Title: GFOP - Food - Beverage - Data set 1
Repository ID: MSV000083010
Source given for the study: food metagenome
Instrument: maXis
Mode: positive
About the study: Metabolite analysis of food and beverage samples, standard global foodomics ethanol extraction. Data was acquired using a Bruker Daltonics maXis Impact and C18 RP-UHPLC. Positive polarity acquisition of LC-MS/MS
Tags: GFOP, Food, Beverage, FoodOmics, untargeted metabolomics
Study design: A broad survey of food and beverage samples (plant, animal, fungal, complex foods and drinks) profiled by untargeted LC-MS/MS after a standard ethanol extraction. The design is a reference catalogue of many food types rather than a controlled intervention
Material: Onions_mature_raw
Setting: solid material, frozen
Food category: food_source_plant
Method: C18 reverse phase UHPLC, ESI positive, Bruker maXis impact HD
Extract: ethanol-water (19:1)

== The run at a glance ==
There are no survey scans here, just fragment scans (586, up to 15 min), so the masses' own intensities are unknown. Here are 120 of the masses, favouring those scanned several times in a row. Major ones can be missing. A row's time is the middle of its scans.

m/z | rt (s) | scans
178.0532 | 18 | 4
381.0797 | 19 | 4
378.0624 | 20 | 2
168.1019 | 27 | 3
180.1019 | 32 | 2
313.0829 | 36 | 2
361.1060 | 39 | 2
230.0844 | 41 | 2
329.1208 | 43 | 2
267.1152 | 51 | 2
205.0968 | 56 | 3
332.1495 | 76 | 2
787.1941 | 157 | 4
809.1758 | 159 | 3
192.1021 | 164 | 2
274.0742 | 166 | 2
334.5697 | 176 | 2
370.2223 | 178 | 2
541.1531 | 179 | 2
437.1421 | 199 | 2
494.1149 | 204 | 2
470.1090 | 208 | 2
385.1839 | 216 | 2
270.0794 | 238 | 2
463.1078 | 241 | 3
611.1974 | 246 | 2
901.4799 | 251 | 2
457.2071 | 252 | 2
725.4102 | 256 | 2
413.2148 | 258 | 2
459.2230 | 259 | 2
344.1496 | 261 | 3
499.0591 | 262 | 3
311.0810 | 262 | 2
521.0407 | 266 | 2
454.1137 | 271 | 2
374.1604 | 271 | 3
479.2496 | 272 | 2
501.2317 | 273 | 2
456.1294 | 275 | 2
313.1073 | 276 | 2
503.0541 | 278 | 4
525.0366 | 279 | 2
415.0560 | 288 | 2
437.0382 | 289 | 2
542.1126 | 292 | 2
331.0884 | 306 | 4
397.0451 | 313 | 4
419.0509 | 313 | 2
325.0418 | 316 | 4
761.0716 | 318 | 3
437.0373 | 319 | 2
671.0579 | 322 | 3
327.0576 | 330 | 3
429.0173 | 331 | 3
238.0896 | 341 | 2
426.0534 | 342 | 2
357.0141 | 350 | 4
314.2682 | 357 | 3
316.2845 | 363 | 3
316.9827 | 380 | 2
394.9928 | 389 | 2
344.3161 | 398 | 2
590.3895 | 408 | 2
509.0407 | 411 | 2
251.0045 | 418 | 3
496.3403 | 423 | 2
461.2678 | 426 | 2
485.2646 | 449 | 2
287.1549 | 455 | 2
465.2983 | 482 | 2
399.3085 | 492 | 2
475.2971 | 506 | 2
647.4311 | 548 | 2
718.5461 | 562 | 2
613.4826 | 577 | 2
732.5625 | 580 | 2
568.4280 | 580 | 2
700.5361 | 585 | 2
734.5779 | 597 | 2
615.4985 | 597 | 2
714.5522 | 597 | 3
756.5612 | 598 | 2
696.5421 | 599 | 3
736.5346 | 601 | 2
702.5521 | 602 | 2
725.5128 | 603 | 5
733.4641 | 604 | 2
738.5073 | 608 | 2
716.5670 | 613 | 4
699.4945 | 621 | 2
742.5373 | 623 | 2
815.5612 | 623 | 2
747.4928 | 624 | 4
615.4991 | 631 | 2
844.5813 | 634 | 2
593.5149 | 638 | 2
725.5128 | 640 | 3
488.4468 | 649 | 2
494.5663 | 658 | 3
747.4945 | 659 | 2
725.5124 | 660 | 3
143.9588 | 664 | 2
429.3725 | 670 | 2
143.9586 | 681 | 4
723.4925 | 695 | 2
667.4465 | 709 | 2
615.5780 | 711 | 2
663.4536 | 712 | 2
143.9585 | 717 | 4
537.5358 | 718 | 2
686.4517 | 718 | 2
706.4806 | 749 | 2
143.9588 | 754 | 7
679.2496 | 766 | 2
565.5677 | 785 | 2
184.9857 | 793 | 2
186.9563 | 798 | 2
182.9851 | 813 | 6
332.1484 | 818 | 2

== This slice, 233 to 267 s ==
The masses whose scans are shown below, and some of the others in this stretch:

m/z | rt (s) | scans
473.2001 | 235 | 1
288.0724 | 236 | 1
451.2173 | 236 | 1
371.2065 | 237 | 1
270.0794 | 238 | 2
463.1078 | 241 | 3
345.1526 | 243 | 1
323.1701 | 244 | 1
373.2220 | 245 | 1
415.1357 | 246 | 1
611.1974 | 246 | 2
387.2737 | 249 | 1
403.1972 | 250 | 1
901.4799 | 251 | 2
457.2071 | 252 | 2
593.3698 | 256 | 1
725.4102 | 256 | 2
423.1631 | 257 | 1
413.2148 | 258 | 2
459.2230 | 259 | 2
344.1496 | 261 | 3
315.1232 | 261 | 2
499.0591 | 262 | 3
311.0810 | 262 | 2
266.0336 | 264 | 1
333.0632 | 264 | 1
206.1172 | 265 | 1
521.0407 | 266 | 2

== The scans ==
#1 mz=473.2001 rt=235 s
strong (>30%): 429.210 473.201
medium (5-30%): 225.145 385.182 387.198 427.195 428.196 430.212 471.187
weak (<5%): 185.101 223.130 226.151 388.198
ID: Neutral losses: CO2 to 429.210, CH2O2 to 427.195. Formula: undetermined. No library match.

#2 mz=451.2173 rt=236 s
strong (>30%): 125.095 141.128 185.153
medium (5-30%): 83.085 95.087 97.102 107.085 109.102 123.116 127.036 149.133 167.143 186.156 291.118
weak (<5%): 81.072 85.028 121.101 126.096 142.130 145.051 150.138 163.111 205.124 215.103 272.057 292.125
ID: Best ion formula, uncertain: C20H35O11+.
Peak formulas, by exact mass: 83.085 C6H11+; 97.102 C7H13+; 107.085 C8H11+; 109.102 C8H13+; 123.116 C9H15+; 125.095 C8H13O+; 141.128 C9H17O+; 149.133 C11H17+; 167.143 C11H19O+; 185.153 C11H21O2+

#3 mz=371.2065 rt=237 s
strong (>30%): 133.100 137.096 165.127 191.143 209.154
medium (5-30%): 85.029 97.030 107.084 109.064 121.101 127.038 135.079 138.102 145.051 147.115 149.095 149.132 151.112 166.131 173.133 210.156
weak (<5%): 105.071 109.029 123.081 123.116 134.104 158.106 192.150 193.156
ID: Likely formula C19H30O7 ([M+H]+, ion C19H31O7+).
Peak formulas, by exact mass: 85.029 C4H5O2+; 109.029 C6H5O2+; 109.064 C7H9O+; 121.101 C9H13+; 127.038 C6H7O3+; 133.100 C10H13+; 137.096 C9H13O+; 149.132 C11H17+; 151.112 C10H15O+; 165.127 C11H17O+; 173.133 C13H17+; 191.143 C13H19O+; 209.154 C13H21O2+

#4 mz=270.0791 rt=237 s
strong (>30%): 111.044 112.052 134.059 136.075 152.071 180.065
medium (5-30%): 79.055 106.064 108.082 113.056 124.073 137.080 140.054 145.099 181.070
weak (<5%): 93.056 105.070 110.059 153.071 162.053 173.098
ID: Small ions: 152.071 C8H10NO2+, 111.044 C6H7O2+, 106.064 C7H8N+. Formula candidates: C12H16NO4S+ 0.43. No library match.

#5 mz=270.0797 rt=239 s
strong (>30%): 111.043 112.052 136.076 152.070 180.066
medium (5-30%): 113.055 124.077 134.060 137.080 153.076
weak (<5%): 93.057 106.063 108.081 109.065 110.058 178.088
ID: Small ions: 152.070 C8H10NO2+, 136.076 C8H10NO+. Formula: undetermined. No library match.

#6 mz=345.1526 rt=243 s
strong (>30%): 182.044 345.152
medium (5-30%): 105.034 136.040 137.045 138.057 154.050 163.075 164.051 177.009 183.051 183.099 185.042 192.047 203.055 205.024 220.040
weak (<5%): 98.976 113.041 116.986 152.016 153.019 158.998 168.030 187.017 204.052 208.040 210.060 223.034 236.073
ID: Neutral losses: C6H10O5 to 183.099. Small ions: 154.050 C7H8NO3+. Formula: undetermined. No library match.

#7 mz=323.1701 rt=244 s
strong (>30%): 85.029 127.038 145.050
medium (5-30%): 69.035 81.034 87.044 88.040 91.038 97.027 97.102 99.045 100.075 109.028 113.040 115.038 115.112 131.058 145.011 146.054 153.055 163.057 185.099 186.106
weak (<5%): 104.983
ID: Small ions: 145.050 C6H9O4+, 115.112 C7H15O+, 109.028 C6H5O2+, 97.102 C7H13+, 87.044 C4H7O2+, 85.029 C4H5O2+, 81.034 C5H5O+. Formula: undetermined. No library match.

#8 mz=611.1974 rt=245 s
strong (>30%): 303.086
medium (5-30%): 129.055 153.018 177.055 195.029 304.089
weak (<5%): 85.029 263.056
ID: [M+H]+ of C28H34O15; a weak lead is Hesperidin, COc1ccc(C2CC(=O)c3c(O)cc(OC4OC(COC5OC(C)C(O)C(O)C5O)C(O)C(O)C4O)cc3O2)cc1O or something close to it.
Peak formulas, by exact mass: 85.029 C4H5O2+; 129.055 C6H9O3+; 153.018 C7H5O4+; 177.055 C10H9O3+; 195.029 C9H7O5+; 263.056 C13H11O6+; 303.086 C16H15O6+

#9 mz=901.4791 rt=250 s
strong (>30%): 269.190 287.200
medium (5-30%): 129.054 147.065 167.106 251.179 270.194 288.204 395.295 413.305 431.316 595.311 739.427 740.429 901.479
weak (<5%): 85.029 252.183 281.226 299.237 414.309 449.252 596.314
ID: The ion is C45H73O18+.
Peak formulas, by exact mass: 85.029 C4H5O2+; 129.054 C6H9O3+; 147.065 C6H11O4+; 167.106 C10H15O2+; 251.179 C19H23+; 269.190 C19H25O+; 281.226 C21H29+; 287.200 C19H27O2+; 299.237 C21H31O+; 395.295 C27H39O2+; 413.305 C27H41O3+; 431.316 C27H43O4+; 449.252 C25H37O7+; 595.311 C31H47O11+; 739.427 C39H63O13+; 901.479 C45H73O18+ precursor
Ranked candidates: CC(CCC1(O)OC2CC3C4CC=C5CC(O)CC(OC6OC(CO)C(O)C(O)C6O)C5(C)C4CCC3(C)C2C1C)COC1OC(CO)C(O)C(O)C1OC1OC(C)C(O)C(O)C1O as [M+H-H2O]+: 0.15; CC(CCC1(O)OC2CC3C4CC=C5CC(O)CC(OC6OC(CO)C(O)C(O)C6OC6OC(C)C(O)C(O)C6O)C5(C)C4CCC3(C)C2C1C)COC1OC(CO)C(O)C(O)C1O as [M+H-H2O]+: 0.09; CC(CCC1(O)OC2CC3C4=CC=C5CC(OC6OC(CO)C(O)C(O)C6OC6OC(C)C(O)C(O)C6O)CCC5(C)C4CCC3(C)C2C1C)COC1OC(CO)C(O)C(O)C1O as [M+H]+: 0.08; CC1CCC2(OC1)OC1CC3C4CC=C5CC(OC6OC(CO)C(O)C(OC7OC(CO)C(O)C(O)C7O)C6OC6OC(C)C(O)C(O)C6O)CC(O)C5(C)C4CCC3(C)C1C2C as [M+H]+: 0.04; CC(CCC1(O)OC2CC3C4CC=C5CC(OC6OC(CO)C(O)C(O)C6OC6OC(C)C(O)C(O)C6O)CC(O)C5(C)C4CCC3(C)C2C1C)COC1OC(CO)C(O)C(O)C1O as [M+H-H2O]+ (in silico): 0.03; not listed: 0.61

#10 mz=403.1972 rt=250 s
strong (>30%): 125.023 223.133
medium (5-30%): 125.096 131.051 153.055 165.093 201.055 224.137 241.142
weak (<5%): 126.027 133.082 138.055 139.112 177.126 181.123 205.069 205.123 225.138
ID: Neutral losses: C6H12O6 to 223.133. Small ions: 153.055 C8H9O3+, 125.096 C8H13O+, 125.023 C6H5O3+. Formula: undetermined. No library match.

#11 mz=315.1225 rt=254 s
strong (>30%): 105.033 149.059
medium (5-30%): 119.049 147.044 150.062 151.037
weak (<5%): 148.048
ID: Likely Diethylene glycol dibenzoate, O=C(OCCOCCOC(=O)c1ccccc1)c1ccccc1 or a close isomer (C18H18O5, [M+H]+).
Peak formulas, by exact mass: 105.033 C7H5O+; 119.049 C8H7O+; 147.044 C9H7O2+; 149.059 C9H9O2+
Ranked candidates for C18H18O5 [M+H]+: Diethylene glycol dibenzoate, O=C(OCCOCCOC(=O)c1ccccc1)c1ccccc1: 0.41; not listed: 0.59

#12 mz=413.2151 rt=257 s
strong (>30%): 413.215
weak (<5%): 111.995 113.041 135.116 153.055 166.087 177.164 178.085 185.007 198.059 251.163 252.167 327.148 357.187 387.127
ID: Neutral losses: C6H10O5 to 251.163. Small ions: 153.055 C8H9O3+. Formula: undetermined. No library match.

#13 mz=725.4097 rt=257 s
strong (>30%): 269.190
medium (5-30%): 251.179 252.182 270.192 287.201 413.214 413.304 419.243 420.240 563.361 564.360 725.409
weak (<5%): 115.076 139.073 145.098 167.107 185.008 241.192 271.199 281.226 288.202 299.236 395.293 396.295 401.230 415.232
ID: The ion is C38H61O13+.
Peak formulas, by exact mass: 115.076 C6H11O2+; 185.008 C7H5O6+; 251.179 C19H23+; 269.190 C19H25O+; 287.201 C19H27O2+; 413.304 C27H41O3+; 419.243 C24H35O6+; 725.409 C38H61O13+ precursor
Ranked candidates for C38H60O13 [M+H]+: CC1CCC2(OC1)OC1CC3C4CC=C5CC(O)CC(OC6OCC(O)C(O)C6OC6OC(CO)C(O)C(O)C6O)C5(C)C4CCC3(C)C1C2C: 0.11; not listed: 0.89

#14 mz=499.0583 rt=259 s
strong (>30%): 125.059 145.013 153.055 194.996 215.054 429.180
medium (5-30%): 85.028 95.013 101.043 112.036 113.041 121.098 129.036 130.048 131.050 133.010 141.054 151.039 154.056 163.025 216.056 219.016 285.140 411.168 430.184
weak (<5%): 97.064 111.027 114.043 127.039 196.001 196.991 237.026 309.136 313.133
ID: Small ions: 153.055 C8H9O3+, 145.013 C5H5O5+, 95.013 C5H3O2+, 85.028 C4H5O2+. Formula: undetermined. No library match.

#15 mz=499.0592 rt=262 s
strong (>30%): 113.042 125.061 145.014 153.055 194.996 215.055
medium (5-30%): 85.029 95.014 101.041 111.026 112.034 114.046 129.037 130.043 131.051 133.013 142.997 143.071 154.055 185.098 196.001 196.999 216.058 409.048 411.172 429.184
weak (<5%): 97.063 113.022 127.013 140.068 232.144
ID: Small ions: 153.055 C8H9O3+, 142.997 C5H3O5+, 85.029 C4H5O2+. Formula: undetermined. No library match.

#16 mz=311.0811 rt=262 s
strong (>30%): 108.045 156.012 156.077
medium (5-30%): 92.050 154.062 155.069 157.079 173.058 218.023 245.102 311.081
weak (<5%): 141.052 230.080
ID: [M+H]+ of C12H14N4O4S, probably Sulfadimethoxine, COc1cc(NS(=O)(=O)c2ccc(N)cc2)nc(OC)n1. Likely class: Benzene and substituted derivatives.
Peak formulas, by exact mass: 92.050 C6H6N+ (*c1ccc(N)cc1); 108.045 C6H6NO+; 154.062 C6H8N3O2+ (*Nc1cc(OC)nc(OC)n1); 156.012 C6H6NO2S+ (*S(=O)(=O)c1ccc(N)cc1); 156.077 C6H10N3O2+ (*Nc1cc(OC)nc(OC)n1); 218.023 C6H8N3O4S+ (*S(=O)(=O)Nc1cc(OC)nc(OC)n1); 245.102 C12H13N4O2+; 311.081 C12H15N4O4S+ precursor
Ranked candidates for C12H14N4O4S [M+H]+: Sulfadimethoxine, COc1cc(NS(=O)(=O)c2ccc(N)cc2)nc(OC)n1: 0.79; sulphamoprine, COc1cc(OC)nc(NS(=O)(=O)c2ccc(N)cc2)n1: 0.09; Sulfadoxine, COc1ncnc(NS(=O)(=O)c2ccc(N)cc2)c1OC: 0.05; not listed: 0.07

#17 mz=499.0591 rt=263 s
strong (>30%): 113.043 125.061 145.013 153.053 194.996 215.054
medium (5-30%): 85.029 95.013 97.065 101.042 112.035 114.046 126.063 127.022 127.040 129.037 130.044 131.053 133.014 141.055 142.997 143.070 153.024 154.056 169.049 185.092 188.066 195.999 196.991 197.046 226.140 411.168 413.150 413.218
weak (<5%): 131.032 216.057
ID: Small ions: 145.013 C5H5O5+, 143.070 C7H11O3+, 141.055 C7H9O3+, 97.065 C6H9O+, 95.013 C5H3O2+, 85.029 C4H5O2+. Formula: undetermined. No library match.

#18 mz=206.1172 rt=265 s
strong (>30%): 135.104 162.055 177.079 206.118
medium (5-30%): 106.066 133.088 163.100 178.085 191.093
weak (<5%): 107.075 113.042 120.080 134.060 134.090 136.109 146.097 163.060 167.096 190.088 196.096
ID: The ion is C12H16NO2+.
Peak formulas, by exact mass: 106.066 C7H8N+; 134.060 C8H8NO+; 135.104 C9H13N+•; 146.097 C10H12N+; 162.055 C9H8NO2+; 163.100 C10H13NO+•; 177.079 C10H11NO2+•; 206.118 C12H16NO2+ precursor

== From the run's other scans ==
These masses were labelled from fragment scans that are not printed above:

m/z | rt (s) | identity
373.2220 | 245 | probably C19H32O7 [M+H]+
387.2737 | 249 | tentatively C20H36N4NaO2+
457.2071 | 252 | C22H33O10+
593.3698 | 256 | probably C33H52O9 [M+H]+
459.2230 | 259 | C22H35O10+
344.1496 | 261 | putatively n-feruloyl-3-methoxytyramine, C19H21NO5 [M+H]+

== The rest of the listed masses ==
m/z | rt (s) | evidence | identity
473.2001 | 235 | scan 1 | unassigned
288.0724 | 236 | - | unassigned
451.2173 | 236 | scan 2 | tentatively C20H35O11+
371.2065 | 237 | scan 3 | probably C19H30O7 [M+H]+
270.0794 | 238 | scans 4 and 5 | unassigned
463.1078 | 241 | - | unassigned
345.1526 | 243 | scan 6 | unassigned
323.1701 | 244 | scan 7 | unassigned
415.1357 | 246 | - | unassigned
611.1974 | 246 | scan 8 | tentatively Hesperidin or an isomer, C28H34O15 [M+H]+
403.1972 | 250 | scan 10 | unassigned
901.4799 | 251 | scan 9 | C45H73O18+
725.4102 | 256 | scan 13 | C38H61O13+
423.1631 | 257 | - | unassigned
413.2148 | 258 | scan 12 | unassigned
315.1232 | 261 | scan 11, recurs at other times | likely Diethylene glycol dibenzoate or an isomer, C18H18O5 [M+H]+, usually a lab contaminant (perhaps background, or a peak's tail)
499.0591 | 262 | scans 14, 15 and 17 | unassigned
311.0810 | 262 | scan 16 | likely Sulfadimethoxine, C12H14N4O4S [M+H]+, often an added standard
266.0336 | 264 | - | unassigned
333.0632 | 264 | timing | probably [M+Na]+ of the molecule that gives 311.0810 (likely Sulfadimethoxine), often an added standard
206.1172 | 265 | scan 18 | C12H16NO2+
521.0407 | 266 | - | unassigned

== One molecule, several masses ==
- At 262 s, 2 masses probably come from one molecule, likely Sulfadimethoxine (C12H14N4O4S), often an added standard: 311.0810 [M+H]+ and 333.0632 [M+Na]+.